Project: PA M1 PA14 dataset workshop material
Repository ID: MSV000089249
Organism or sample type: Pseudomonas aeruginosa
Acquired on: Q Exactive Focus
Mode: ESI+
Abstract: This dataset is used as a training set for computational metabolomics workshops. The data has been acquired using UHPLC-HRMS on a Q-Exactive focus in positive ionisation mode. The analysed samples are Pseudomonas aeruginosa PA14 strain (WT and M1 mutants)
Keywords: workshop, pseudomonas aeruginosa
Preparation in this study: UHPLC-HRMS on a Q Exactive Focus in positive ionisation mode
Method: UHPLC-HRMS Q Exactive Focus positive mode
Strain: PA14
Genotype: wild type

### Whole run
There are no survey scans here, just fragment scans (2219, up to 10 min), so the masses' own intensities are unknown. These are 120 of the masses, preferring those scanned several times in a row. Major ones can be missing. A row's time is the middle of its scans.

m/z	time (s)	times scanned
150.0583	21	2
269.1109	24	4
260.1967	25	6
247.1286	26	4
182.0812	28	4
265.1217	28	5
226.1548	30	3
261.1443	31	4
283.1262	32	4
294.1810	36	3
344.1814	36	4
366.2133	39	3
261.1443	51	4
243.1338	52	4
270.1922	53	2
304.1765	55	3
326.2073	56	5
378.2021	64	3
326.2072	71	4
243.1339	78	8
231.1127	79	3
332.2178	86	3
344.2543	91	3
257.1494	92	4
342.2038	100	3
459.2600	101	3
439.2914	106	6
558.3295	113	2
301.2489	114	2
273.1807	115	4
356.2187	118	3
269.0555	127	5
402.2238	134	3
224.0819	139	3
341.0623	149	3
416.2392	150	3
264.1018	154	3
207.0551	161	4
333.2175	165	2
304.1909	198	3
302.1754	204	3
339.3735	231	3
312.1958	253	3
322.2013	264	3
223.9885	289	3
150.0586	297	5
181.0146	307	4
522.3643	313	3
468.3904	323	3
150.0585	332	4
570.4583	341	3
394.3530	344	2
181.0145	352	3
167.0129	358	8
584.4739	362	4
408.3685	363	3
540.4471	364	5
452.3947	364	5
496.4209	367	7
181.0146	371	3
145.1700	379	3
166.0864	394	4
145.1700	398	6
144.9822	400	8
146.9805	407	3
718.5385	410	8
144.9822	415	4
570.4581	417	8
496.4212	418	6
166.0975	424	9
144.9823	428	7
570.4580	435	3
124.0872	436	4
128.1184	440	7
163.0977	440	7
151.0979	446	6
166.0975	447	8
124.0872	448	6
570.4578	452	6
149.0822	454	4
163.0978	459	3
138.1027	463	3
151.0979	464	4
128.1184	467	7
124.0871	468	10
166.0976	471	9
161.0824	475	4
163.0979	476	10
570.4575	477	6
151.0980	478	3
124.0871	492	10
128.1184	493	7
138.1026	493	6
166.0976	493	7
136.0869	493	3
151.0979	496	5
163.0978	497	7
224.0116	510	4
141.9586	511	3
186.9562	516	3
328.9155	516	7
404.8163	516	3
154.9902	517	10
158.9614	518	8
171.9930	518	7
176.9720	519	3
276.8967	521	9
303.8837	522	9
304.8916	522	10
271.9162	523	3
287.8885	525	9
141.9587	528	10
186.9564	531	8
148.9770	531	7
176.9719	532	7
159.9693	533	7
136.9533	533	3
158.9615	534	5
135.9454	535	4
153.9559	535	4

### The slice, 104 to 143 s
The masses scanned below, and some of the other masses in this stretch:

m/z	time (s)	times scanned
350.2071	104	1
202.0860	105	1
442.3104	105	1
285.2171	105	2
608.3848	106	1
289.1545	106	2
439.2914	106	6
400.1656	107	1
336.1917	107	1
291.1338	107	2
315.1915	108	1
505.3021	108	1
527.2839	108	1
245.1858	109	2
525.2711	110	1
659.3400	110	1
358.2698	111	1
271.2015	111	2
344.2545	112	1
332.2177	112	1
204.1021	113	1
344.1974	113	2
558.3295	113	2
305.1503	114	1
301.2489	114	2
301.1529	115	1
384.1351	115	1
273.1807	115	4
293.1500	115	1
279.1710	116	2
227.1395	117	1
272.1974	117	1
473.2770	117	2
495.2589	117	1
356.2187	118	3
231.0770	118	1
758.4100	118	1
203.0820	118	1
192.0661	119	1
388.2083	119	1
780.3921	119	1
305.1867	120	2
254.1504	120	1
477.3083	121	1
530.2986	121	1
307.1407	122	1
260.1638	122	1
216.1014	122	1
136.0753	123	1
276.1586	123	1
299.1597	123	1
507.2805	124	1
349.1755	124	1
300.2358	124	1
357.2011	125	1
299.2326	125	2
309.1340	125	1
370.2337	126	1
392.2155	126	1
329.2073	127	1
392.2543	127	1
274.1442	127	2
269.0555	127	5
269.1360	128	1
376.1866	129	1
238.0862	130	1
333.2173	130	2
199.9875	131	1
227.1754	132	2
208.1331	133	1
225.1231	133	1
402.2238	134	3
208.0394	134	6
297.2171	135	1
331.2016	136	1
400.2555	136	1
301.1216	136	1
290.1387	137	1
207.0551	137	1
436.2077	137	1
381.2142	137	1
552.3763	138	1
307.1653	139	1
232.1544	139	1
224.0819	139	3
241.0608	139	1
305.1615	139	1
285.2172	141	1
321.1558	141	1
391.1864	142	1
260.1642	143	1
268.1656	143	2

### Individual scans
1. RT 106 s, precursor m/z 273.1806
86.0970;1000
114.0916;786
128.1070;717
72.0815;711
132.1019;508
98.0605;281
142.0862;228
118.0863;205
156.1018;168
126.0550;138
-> Ion C13H25N2O4+, likely [M+H]+ of C13H24N2O4; structure open. Likely class: Carboxylic acids and derivatives.
Assigned peaks:
  72.0815 C4H10N+
  86.0970 C5H12N+
  98.0605 C5H8NO+
  114.0916 C6H12NO+
  118.0863 C5H12NO2+
  126.0550 C6H8NO2+
  128.1070 C7H14NO+
  132.1019 C6H14NO2+
  142.0862 C7H12NO2+
  156.1018 C8H14NO2+
Chance of each structure for C13H24N2O4 [M+H]+:
  CC(=O)NC(CC(C)C)C(=O)NC(C(=O)O)C(C)C: 5%
  CCC(C)C(NC(C)=O)C(=O)NC(C(=O)O)C(C)C (in silico): 5%
  CC(=O)NC(C(=O)NC(CC(C)C)C(=O)O)C(C)C: 4%
  other: 86%

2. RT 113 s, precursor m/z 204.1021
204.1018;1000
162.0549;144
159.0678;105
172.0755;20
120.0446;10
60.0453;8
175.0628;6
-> Ion C12H14NO2+, likely [M+H]+ of C12H13NO2; structure open.
Assigned peaks:
  60.0453 C2H6NO+
  120.0446 C7H6NO+
  159.0678 C10H9NO+•
  162.0549 C9H8NO2+
  172.0755 C11H10NO+
  204.1018 precursor

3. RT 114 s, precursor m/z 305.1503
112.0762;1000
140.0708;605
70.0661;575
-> Ion C16H21N2O4+, likely [M+H]+ of C16H20N2O4; structure open. Likely class: Carboxylic acids and derivatives.
Assigned peaks:
  70.0661 C4H8N+
  112.0762 C6H10NO+
  140.0708 C7H10NO2+
Chance of each structure for C16H20N2O4 [M+H]+:
  CC(=O)N1CCCC1C(=O)NC(Cc1ccccc1)C(=O)O: 19%
  CC(=O)NC(Cc1ccccc1)C(=O)N1CCCC1C(=O)O: 5%
  other: 76%

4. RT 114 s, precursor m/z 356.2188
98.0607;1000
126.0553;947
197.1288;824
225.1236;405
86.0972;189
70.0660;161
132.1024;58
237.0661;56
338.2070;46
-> Ion C17H30N3O5+, likely [M+H]+ of C17H29N3O5; structure open. Likely class: Carboxylic acids and derivatives.
Assigned peaks:
  70.0660 C4H8N+
  86.0972 C5H12N+
  98.0607 C5H8NO+
  126.0553 C6H8NO2+
  132.1024 C6H14NO2+
  197.1288 C10H17N2O2+
  225.1236 C11H17N2O3+
  338.2070 C17H28N3O4+
Chance of each structure for C17H29N3O5 [M+H]+:
  CC(C)CC(NC(=O)C(NC(=O)C1CCCN1C=O)C(C)C)C(=O)O (in silico): 13%
  CCC(C)C(NC(=O)C(NC(=O)C1CCCN1C=O)C(C)C)C(=O)O (in silico): 10%
  other: 77%

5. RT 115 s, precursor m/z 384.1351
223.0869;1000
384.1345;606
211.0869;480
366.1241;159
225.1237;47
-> Mass differences fit H2O to 366.1241. Ranked ion formulas (unconfirmed): C20H19FN3O4+, score 0.11; C23H18N3O3+, score 0.10. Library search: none.

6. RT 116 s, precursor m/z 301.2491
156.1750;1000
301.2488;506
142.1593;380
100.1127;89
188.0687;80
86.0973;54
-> Ion C16H33N2O3+, likely [M+H]+ of C16H32N2O3; structure open. Likely class: Carboxylic acids and derivatives.
Assigned peaks:
  86.0973 C5H12N+
  100.1127 C6H14N+
  142.1593 C9H20N+
  156.1750 C10H22N+
  301.2488 precursor
Chance of each structure for C16H32N2O3 [M+H]+:
  CCCCCCCCCNCC(=O)NC(C(=O)O)C(C)C: 16%
  other: 84%

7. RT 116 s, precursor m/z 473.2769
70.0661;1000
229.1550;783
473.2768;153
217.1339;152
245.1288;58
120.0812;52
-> The ion is C25H37N4O5+. Likely class: Polypeptides.
Assigned peaks:
  70.0661 C4H8N+
  120.0812 C8H10N+
  217.1339 C13H17N2O+
  229.1550 C11H21N2O3+
  245.1288 C14H17N2O2+
  473.2768 precursor

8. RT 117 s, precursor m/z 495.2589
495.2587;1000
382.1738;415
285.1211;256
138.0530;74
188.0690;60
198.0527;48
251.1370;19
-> Ion C25H36N4NaO5+, likely [M+Na]+ of C25H36N4O5; structure open. Likely class: Polypeptides.
Assigned peaks:
  138.0530 C5H9NNaO2+
  188.0690 C9H11NNaO2+
  198.0527 C10H9NNaO2+
  251.1370 C11H20N2NaO3+
  285.1211 C14H18N2NaO3+
  382.1738 C19H25N3NaO4+
  495.2587 precursor
Chance of each structure for C25H36N4O5 [M+Na]+:
  CCC(C)C(NC(=O)C1CCCN1C(=O)C(Cc1ccccc1)NC(=O)C1CCCN1)C(=O)O (in silico): 17%
  CC(C)CC(NC(=O)C1CCCN1C(=O)C(Cc1ccccc1)NC(=O)C1CCCN1)C(=O)O (in silico): 5%
  other: 78%

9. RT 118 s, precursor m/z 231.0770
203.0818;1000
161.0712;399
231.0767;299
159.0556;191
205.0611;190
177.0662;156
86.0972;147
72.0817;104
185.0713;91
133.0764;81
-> The ion is C12H11N2O3+.
Assigned peaks:
  133.0764 C8H9N2+
  159.0556 C9H7N2O+
  161.0712 C9H9N2O+
  177.0662 C9H9N2O2+
  185.0713 C11H9N2O+
  203.0818 C11H11N2O2+
  205.0611 C10H9N2O3+
  231.0767 precursor

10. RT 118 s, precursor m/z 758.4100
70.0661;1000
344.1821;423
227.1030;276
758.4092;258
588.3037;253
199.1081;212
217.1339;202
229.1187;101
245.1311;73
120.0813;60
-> Ion C37H56N7O10+, likely [M+H]+ of C37H55N7O10; structure open. Likely class: Carboxylic acids and derivatives.
Assigned peaks:
  70.0661 C4H8N+
  120.0813 C8H10N+
  199.1081 C9H15N2O3+
  217.1339 C13H17N2O+
  227.1030 C10H15N2O4+
  229.1187 C10H17N2O4+
  588.3037 C29H42N5O8+
  758.4092 precursor
Chance of each structure for C37H55N7O10 [M+H]+:
  CC(NC(=O)C(N)C(C)C)C(=O)N1CCCC1C(=O)NC(Cc1ccccc1)C(=O)N1CCCC1C(=O)NC(CCC(=O)O)C(=O)NC(C(=O)O)C(C)C (in silico): 19%
  other: 81%

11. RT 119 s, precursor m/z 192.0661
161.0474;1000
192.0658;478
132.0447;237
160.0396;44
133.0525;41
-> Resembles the [M+H]+ spectrum of Quininic acid (COc1ccc2nccc(C(=O)O)c2c1, m/z 204.0655); the precursor differs by -C. (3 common, 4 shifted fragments) Ion C10H10NO3+, neutral C10H9NO3. The link is tentative.
Assigned peaks:
  132.0447 C8H6NO+
  161.0474 C9H7NO2+•
  192.0658 precursor

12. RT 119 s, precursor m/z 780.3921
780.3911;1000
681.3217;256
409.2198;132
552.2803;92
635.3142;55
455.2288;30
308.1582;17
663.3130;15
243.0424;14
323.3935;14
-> Elutes with scan 10, and together they fit one molecule, C37H55N7O10, as [M+H]+ there and [M+Na]+ here. So this ion is probably C37H55N7NaO10+.
Assigned peaks:
  308.1582 C13H23N3NaO4+
  635.3142 C28H46N5NaO10+•
  681.3217 C32H46N6NaO9+
  780.3911 precursor
Chance of each structure for C37H55N7O10 [M+Na]+:
  CC(NC(=O)C(N)C(C)C)C(=O)N1CCCC1C(=O)NC(Cc1ccccc1)C(=O)N1CCCC1C(=O)NC(CCC(=O)O)C(=O)NC(C(=O)O)C(C)C (in silico): 21%
  other: 79%

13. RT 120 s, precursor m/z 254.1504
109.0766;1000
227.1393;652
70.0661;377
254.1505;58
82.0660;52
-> Ion C12H20N3O3+, likely [M+H]+ of C12H19N3O3; structure open. Likely class: Carboxylic acids and derivatives.
Assigned peaks:
  70.0661 C4H8N+
  82.0660 C5H8N+
  109.0766 C6H9N2+
  227.1393 C11H19N2O3+
  254.1505 precursor
Chance of each structure for C12H19N3O3 [M+H]+:
  CC(C)C(NC(=O)C1CCCN1CC#N)C(=O)O (in silico): 16%
  other: 84%

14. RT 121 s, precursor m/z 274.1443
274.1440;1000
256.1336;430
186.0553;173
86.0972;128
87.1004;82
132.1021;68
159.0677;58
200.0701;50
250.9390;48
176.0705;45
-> Ion C16H20NO3+, likely [M+H]+ of C16H19NO3; structure open. Likely class: Quinolines and derivatives.
Assigned peaks:
  86.0972 C5H12N+
  132.1021 C6H14NO2+
  159.0677 C10H9NO+•
  176.0705 C10H10NO2+
  186.0553 C11H8NO2+
  200.0701 C12H10NO2+
  256.1336 C16H18NO2+
  274.1440 precursor

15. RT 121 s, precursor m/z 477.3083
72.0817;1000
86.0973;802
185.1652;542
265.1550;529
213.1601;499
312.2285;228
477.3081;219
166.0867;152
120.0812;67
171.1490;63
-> Ion C25H41N4O5+, likely [M+H]+ of C25H40N4O5; structure open. Likely class: Polypeptides.
Assigned peaks:
  72.0817 C4H10N+
  86.0973 C5H12N+
  120.0812 C8H10N+
  166.0867 C9H12NO2+
  171.1490 C9H19N2O+
  185.1652 C10H21N2O+
  213.1601 C11H21N2O2+
  265.1550 C14H21N2O3+
  312.2285 C16H30N3O3+
  477.3081 precursor
Chance of each structure for C25H40N4O5 [M+H]+:
  CCC(C)C(N)C(=O)NC(C(=O)NC(C(=O)NC(Cc1ccccc1)C(=O)O)C(C)C)C(C)C (in silico): 19%
  CC(C)CC(N)C(=O)NC(C(=O)NC(C(=O)NC(Cc1ccccc1)C(=O)O)C(C)C)C(C)C (in silico): 3%
  other: 78%

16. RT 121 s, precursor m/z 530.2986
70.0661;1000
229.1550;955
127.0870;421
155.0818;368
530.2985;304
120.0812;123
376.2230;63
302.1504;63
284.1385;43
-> Ion C27H40N5O6+, likely [M+H]+ of C27H39N5O6; structure open. Likely class: Polypeptides.
Assigned peaks:
  70.0661 C4H8N+
  120.0812 C8H10N+
  127.0870 C6H11N2O+
  155.0818 C7H11N2O2+
  229.1550 C11H21N2O3+
  284.1385 C16H18N3O2+
  302.1504 C16H20N3O3+
  376.2230 C20H30N3O4+
  530.2985 precursor
Chance of each structure for C27H39N5O6 [M+H]+:
  CCC(C)C(NC(=O)C1CCCN1C(=O)C(Cc1ccccc1)NC(=O)C1CCCN1C(=O)CN)C(=O)O: 49%
  CC(C)CC(NC(=O)C1CCCN1C(=O)C(Cc1ccccc1)NC(=O)C1CCCN1C(=O)CN)C(=O)O: 21%
  other: 30%

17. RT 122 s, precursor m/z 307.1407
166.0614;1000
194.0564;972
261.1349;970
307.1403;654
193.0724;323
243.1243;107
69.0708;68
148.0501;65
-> Ion C14H19N4O4+, likely [M+H]+ of C14H18N4O4; structure open. Likely class: Carboxylic acids and derivatives.
Assigned peaks:
  69.0708 C5H9+
  148.0501 C7H6N3O+
  166.0614 C7H8N3O2+
  193.0724 C8H9N4O2+
  194.0564 C8H8N3O3+
  243.1243 C13H15N4O+
  261.1349 C13H17N4O2+
  307.1403 precursor
Chance of each structure for C14H18N4O4 [M+H]+:
  CCC(C)C(NC(=O)c1cc(C)c2c(=O)[nH][nH]c2n1)C(=O)O (in silico): 14%
  other: 86%

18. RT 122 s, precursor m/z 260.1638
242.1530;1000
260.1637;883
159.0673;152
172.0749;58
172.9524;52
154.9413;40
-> Ion C16H22NO2+, likely [M+H]+ of C16H21NO2; structure open.

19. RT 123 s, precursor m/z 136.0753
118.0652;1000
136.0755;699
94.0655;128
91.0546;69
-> The ion is C8H10NO+. Possibly formed in the source.
Assigned peaks:
  91.0546 C7H7+
  94.0655 C6H8N+
  118.0652 C8H8N+
  136.0755 precursor

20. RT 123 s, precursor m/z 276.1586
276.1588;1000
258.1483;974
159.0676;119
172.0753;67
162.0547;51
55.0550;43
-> Ion C16H22NO3+, likely [M+H]+ of C16H21NO3; structure open. Likely class: Quinolines and derivatives.
Assigned peaks:
  55.0550 C4H7+
  159.0676 C10H9NO+•
  162.0547 C9H8NO2+
  172.0753 C11H10NO+
  258.1483 C16H20NO2+
  276.1588 precursor

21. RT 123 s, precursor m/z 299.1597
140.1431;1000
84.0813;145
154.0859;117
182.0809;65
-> C14H23N2O5+ fits the precursor's mass; [M+H]+ of C14H22N2O5. Structure not assigned.
Assigned peaks:
  84.0813 C5H10N+
  140.1431 C9H18N+
  154.0859 C8H12NO2+
  182.0809 C9H12NO3+

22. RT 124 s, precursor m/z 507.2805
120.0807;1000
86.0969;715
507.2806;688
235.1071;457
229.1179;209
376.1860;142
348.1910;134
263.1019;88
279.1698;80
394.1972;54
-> Ion C25H39N4O7+, likely [M+H]+ of C25H38N4O7; structure open. Likely class: Polypeptides.
Assigned peaks:
  86.0969 C5H12N+
  120.0807 C8H10N+
  229.1179 C10H17N2O4+
  235.1071 C12H15N2O3+
  263.1019 C13H15N2O4+
  279.1698 C15H23N2O3+
  348.1910 C18H26N3O4+
  376.1860 C19H26N3O5+
  394.1972 C19H28N3O6+
  507.2806 precursor

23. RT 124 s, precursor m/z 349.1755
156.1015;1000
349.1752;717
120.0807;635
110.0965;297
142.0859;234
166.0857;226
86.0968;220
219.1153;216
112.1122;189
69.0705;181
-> Ion C18H25N2O5+, likely [M+H]+ of C18H24N2O5; structure open. Likely class: Carboxylic acids and derivatives.
Assigned peaks:
  69.0705 C5H9+
  86.0968 C5H12N+
  110.0965 C7H12N+
  112.1122 C7H14N+
  120.0807 C8H10N+
  142.0859 C7H12NO2+
  156.1015 C8H14NO2+
  166.0857 C9H12NO2+
  349.1752 precursor

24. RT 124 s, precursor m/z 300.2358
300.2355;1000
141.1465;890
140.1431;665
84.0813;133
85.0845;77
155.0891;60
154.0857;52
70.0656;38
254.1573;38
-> Tentative composition C16H31N2O3+. What was isolated is the M+1 isotope of that ion.

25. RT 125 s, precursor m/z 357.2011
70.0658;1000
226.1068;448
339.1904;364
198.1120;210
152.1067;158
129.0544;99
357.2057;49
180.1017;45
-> Ion C17H29N2O6+, likely [M+H]+ of C17H28N2O6; structure open. Likely class: Carboxylic acids and derivatives.
Assigned peaks:
  70.0658 C4H8N+
  129.0544 C6H9O3+
  152.1067 C9H14NO+
  180.1017 C10H14NO2+
  198.1120 C10H16NO3+
  226.1068 C11H16NO4+
  357.2057 precursor

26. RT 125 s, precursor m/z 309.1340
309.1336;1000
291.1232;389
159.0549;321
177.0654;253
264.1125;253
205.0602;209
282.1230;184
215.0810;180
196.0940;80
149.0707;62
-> Ion C17H17N4O2+, likely [M+H]+ of C17H16N4O2; structure open.
Assigned peaks:
  149.0707 C8H9N2O+
  159.0549 C9H7N2O+
  177.0654 C9H9N2O2+
  215.0810 C12H11N2O2+
  264.1125 C16H14N3O+
  282.1230 C16H16N3O2+
  291.1232 C17H15N4O+
  309.1336 precursor

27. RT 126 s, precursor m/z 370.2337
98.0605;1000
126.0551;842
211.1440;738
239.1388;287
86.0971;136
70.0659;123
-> Ion C18H32N3O5+, likely [M+H]+ of C18H31N3O5; structure open. Likely class: Carboxylic acids and derivatives.
Assigned peaks:
  70.0659 C4H8N+
  86.0971 C5H12N+
  98.0605 C5H8NO+
  126.0551 C6H8NO2+
  211.1440 C11H19N2O2+
  239.1388 C12H19N2O3+
Chance of each structure for C18H31N3O5 [M+H]+:
  CCC(C)C(NC(=O)C1CCCN1C=O)C(=O)NC(CC(C)C)C(=O)O (in silico): 6%
  CCC(C)C(NC(=O)C(NC(=O)C1CCCN1C=O)C(C)CC)C(=O)O (in silico): 6%
  other: 88%

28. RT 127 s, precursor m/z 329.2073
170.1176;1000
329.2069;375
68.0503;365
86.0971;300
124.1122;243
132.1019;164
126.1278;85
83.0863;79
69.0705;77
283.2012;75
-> Ion C16H29N2O5+, likely [M+H]+ of C16H28N2O5; structure open. Likely class: Carboxylic acids and derivatives.
Assigned peaks:
  68.0503 C4H6N+
  69.0705 C5H9+
  83.0863 C6H11+
  86.0971 C5H12N+
  124.1122 C8H14N+
  126.1278 C8H16N+
  132.1019 C6H14NO2+
  170.1176 C9H16NO2+
  283.2012 C15H27N2O3+
  329.2069 precursor

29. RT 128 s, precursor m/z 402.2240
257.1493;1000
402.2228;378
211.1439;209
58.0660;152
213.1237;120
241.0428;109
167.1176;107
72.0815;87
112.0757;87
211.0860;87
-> Ion C18H32N3O7+, likely [M+H]+ of C18H31N3O7; structure open. Likely class: Carboxylic acids and derivatives. This scan alone may not settle the call.
Assigned peaks:
  58.0660 C3H8N+
  72.0815 C4H10N+
  112.0757 C6H10NO+
  167.1176 C9H15N2O+
  211.0860 C13H11N2O+
  211.1439 C11H19N2O2+
  213.1237 C10H17N2O3+
  257.1493 C12H21N2O4+
  402.2228 precursor

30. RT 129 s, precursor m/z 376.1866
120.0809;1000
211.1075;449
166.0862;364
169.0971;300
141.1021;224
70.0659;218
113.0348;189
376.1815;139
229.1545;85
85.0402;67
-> Ion C19H26N3O5+, likely [M+H]+ of C19H25N3O5; structure open. Likely class: Carboxylic acids and derivatives.
Assigned peaks:
  70.0659 C4H8N+
  85.0402 C3H5N2O+
  113.0348 C4H5N2O2+
  120.0809 C8H10N+
  141.1021 C7H13N2O+
  166.0862 C9H12NO2+
  169.0971 C8H13N2O2+
  211.1075 C10H15N2O3+
  229.1545 C11H21N2O3+
Chance of each structure for C19H25N3O5 [M+H]+:
  CC(C)CC1NC(=O)C(CC(=O)NC(Cc2ccccc2)C(=O)O)NC1=O (in silico): 22%
  other: 78%

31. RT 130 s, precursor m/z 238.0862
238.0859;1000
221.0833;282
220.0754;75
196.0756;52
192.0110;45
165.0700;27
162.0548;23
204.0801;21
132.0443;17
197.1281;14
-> The ion is C15H12NO2+.
Assigned peaks:
  132.0443 C8H6NO+
  162.0548 C9H8NO2+
  165.0700 C13H9+
  196.0756 C13H10NO+
  220.0754 C15H10NO+
  221.0833 C15H11NO+•
  238.0859 precursor

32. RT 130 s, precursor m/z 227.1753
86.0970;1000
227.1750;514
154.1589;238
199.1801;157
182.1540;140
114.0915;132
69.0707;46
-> [M+H]+ of C12H22N2O2; a weak lead is Cyclo(L-leucyl-leucyl), CC(C)CC1NC(=O)C(CC(C)C)NC1=O or something close to it. Likely class: Carboxylic acids and derivatives.
Assigned peaks:
  69.0707 C5H9+
  86.0970 C5H12N+
  114.0915 C6H12NO+
  154.1589 C10H20N+
  182.1540 C11H20NO+
  199.1801 C11H23N2O+
  227.1750 precursor

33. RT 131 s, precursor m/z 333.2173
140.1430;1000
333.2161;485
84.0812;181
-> [M+H]+ of C19H28N2O3; a weak lead is CCCCCN1CCCC1C(=O)NC(Cc1ccccc1)C(=O)O or something close to it. Likely class: Carboxylic acids and derivatives.
Assigned peaks:
  84.0812 C5H10N+
  140.1430 C9H18N+
  333.2161 precursor

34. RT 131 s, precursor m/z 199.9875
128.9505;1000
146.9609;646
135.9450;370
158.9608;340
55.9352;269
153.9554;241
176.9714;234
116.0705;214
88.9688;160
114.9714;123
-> Likely inorganic or metal-containing ion.

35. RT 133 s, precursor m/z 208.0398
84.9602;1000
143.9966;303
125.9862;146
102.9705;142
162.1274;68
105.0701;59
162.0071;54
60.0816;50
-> Probably not a sample metabolite as such: calcium adduct ion, CaC7H10N3O2+.

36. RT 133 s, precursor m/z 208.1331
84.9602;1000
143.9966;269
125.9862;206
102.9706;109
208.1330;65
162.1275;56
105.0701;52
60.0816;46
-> Tentative composition C12H18NO2+. The call may need more than this one scan. Much of the strong signal is not assigned to this ion.

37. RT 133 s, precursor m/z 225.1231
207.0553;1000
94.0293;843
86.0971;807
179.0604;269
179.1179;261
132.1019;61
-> The ion is C11H17N2O3+. Likely class: Carboxylic acids and derivatives.
Assigned peaks:
  86.0971 C5H12N+
  94.0293 C5H4NO+
  132.1019 C6H14NO2+
  179.1179 C10H15N2O+

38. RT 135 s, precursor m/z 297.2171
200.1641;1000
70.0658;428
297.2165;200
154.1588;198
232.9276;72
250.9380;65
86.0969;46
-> The ion is C16H29N2O3+. Likely class: Carboxylic acids and derivatives.
Assigned peaks:
  70.0658 C4H8N+
  86.0969 C5H12N+
  154.1588 C10H20N+
  200.1641 C11H22NO2+
  297.2165 precursor

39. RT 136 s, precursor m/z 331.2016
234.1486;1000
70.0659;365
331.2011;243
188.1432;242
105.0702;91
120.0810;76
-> The ion is C19H27N2O3+. Likely class: Carboxylic acids and derivatives.
Assigned peaks:
  70.0659 C4H8N+
  105.0702 C8H9+
  120.0810 C8H10N+
  188.1432 C13H18N+
  234.1486 C14H20NO2+
  331.2011 precursor

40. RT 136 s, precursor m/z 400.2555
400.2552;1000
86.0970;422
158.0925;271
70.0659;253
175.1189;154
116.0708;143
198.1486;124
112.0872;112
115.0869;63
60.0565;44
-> Ion C18H34N5O5+, likely [M+H]+ of C18H33N5O5; structure open. Likely class: Carboxylic acids and derivatives.
Assigned peaks:
  70.0659 C4H8N+
  86.0970 C5H12N+
  112.0872 C5H10N3+
  115.0869 C5H11N2O+
  116.0708 C5H10NO2+
  158.0925 C6H12N3O2+
  175.1189 C6H15N4O2+
  198.1486 C11H20NO2+
  400.2552 precursor

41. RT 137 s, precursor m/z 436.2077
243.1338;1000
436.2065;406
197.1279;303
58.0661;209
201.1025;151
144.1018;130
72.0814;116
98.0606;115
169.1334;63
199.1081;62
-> Ion C21H30N3O7+, likely [M+H]+ of C21H29N3O7; structure open.
Assigned peaks:
  58.0661 C3H8N+
  72.0814 C4H10N+
  98.0606 C5H8NO+
  144.1018 C7H14NO2+
  169.1334 C9H17N2O+
  197.1279 C10H17N2O2+
  199.1081 C9H15N2O3+
  201.1025 C12H13N2O+
  243.1338 C11H19N2O4+
  436.2065 precursor

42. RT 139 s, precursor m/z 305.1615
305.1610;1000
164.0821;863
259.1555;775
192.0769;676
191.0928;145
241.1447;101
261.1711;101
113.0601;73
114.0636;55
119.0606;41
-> Tentative composition C15H21N4O3+.
Assigned peaks:
  113.0601 C6H9O2+
  119.0606 C7H7N2+
  164.0821 C8H10N3O+
  191.0928 C9H11N4O+
  192.0769 C9H10N3O2+
  241.1447 C14H17N4+
  259.1555 C14H19N4O+
  261.1711 C14H21N4O+
  305.1610 precursor

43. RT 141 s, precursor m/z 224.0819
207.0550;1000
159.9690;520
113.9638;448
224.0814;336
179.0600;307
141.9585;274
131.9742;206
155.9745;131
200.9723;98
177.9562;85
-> [M+H]+ of C13H9N3O; best candidate, uncertain: phenazine-1-carboxamide, NC(=O)c1cccc2nc3ccccc3nc12.

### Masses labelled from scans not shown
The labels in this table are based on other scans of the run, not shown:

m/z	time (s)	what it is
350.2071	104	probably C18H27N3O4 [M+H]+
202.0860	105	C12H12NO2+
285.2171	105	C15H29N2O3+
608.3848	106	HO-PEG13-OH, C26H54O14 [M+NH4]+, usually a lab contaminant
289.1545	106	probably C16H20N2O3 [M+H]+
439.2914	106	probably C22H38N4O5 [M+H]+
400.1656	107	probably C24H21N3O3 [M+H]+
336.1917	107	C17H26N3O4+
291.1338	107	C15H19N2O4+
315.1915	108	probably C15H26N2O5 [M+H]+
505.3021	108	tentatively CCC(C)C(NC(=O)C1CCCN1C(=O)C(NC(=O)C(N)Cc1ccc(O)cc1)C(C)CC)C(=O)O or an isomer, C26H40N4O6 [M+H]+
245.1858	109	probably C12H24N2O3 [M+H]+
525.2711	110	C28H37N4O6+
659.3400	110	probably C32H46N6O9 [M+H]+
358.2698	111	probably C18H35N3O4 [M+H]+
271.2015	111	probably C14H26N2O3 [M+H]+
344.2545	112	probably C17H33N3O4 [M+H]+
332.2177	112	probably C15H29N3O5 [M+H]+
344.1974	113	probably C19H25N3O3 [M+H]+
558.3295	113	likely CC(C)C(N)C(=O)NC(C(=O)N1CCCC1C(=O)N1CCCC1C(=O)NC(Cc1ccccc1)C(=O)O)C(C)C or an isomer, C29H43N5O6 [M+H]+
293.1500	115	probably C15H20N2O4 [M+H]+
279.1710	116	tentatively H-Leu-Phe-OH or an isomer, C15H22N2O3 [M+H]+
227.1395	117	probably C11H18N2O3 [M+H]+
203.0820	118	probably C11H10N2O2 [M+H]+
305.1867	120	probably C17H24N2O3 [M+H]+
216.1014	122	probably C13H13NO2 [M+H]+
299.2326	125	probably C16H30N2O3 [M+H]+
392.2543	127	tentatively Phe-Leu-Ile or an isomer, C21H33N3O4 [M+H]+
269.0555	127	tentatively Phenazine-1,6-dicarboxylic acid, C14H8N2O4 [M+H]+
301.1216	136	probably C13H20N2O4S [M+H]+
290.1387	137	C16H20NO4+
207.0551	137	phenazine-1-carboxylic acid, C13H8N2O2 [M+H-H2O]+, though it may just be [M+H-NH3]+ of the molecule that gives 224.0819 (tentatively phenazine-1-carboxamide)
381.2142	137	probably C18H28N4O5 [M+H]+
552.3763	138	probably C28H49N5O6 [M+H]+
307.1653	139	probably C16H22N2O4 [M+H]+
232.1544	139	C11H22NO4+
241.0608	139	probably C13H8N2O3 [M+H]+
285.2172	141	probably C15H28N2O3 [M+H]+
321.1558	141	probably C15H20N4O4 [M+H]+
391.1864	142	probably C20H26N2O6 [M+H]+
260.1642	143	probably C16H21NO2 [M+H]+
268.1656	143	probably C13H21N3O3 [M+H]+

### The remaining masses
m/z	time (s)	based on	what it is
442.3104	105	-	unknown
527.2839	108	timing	probably [M+Na]+ of the molecule that gives 505.3021 (C26H40N4O6)
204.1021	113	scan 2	probably C12H13NO2 [M+H]+
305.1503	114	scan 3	probably C16H20N2O4 [M+H]+
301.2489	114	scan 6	probably C16H32N2O3 [M+H]+
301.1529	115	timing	probably [M+Na]+ of the molecule that gives 279.1710 (tentatively H-Leu-Phe-OH or an isomer)
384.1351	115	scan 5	unknown
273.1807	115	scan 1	probably C13H24N2O4 [M+H]+
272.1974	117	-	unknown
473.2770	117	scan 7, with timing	probably [M+H]+ of the molecule that gives 495.2589 (C25H36N4O5)
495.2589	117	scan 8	probably C25H36N4O5 [M+Na]+
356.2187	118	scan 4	probably C17H29N3O5 [M+H]+
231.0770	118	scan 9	C12H11N2O3+
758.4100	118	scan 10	probably C37H55N7O10 [M+H]+
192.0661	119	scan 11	probably C10H9NO3 [M+H]+
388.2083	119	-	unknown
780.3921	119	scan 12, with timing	probably [M+Na]+ of the molecule that gives 758.4100 (C37H55N7O10)
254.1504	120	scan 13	probably C12H19N3O3 [M+H]+
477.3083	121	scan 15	probably C25H40N4O5 [M+H]+
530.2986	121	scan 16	probably C27H39N5O6 [M+H]+
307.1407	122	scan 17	probably C14H18N4O4 [M+H]+
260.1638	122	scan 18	probably C16H21NO2 [M+H]+
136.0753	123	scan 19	C8H10NO+
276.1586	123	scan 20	probably C16H21NO3 [M+H]+
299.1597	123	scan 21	probably C14H22N2O5 [M+H]+
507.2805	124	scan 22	probably C25H38N4O7 [M+H]+
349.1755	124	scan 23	probably C18H24N2O5 [M+H]+
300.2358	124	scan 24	perhaps an isotope peak of C16H31N2O3+
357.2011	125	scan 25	probably C17H28N2O6 [M+H]+
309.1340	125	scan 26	probably C17H16N4O2 [M+H]+
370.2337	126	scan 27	probably C18H31N3O5 [M+H]+
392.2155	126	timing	probably [M+Na]+ of the molecule that gives 370.2337 (C18H31N3O5)
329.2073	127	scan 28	probably C16H28N2O5 [M+H]+
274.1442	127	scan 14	probably C16H19NO3 [M+H]+
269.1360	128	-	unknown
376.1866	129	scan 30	probably C19H25N3O5 [M+H]+
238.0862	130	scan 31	C15H12NO2+
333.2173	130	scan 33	tentatively CCCCCN1CCCC1C(=O)NC(Cc1ccccc1)C(=O)O or an isomer, C19H28N2O3 [M+H]+
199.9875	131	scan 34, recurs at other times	probably an inorganic or metal-containing ion (perhaps background, or a peak's tail)
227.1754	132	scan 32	tentatively Cyclo(L-leucyl-leucyl) or an isomer, C12H22N2O2 [M+H]+
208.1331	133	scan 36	tentatively C12H18NO2+ (the spectrum may be mixed)
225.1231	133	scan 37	C11H17N2O3+
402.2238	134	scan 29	probably C18H31N3O7 [M+H]+
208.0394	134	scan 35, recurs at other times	probably a calcium adduct ion (perhaps background, or a peak's tail)
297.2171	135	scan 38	C16H29N2O3+
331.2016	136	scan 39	C19H27N2O3+
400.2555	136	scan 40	probably C18H33N5O5 [M+H]+
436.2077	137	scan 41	probably C21H29N3O7 [M+H]+
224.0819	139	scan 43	tentatively phenazine-1-carboxamide, C13H9N3O [M+H]+
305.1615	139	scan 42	tentatively C15H21N4O3+

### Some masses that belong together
- At 108 s, 2 masses probably come from one molecule, tentatively CCC(C)C(NC(=O)C1CCCN1C(=O)C(NC(=O)C(N)Cc1ccc(O)cc1)C(C)CC)C(=O)O or an isomer (C26H40N4O6): 505.3021 [M+H]+ and 527.2839 [M+Na]+.
- At 116 s, 2 masses probably come from one molecule, tentatively H-Leu-Phe-OH or an isomer (C15H22N2O3): 279.1710 [M+H]+ and 301.1529 [M+Na]+.
- At 117 s, 2 masses probably come from one molecule, C25H36N4O5: 495.2589 [M+Na]+ and 473.2770 [M+H]+.
- At 118 s, 2 masses probably come from one molecule, C37H55N7O10: 758.4100 [M+H]+ and 780.3921 [M+Na]+.
- At 126 s, 2 masses probably come from one molecule, C18H31N3O5: 370.2337 [M+H]+ and 392.2155 [M+Na]+.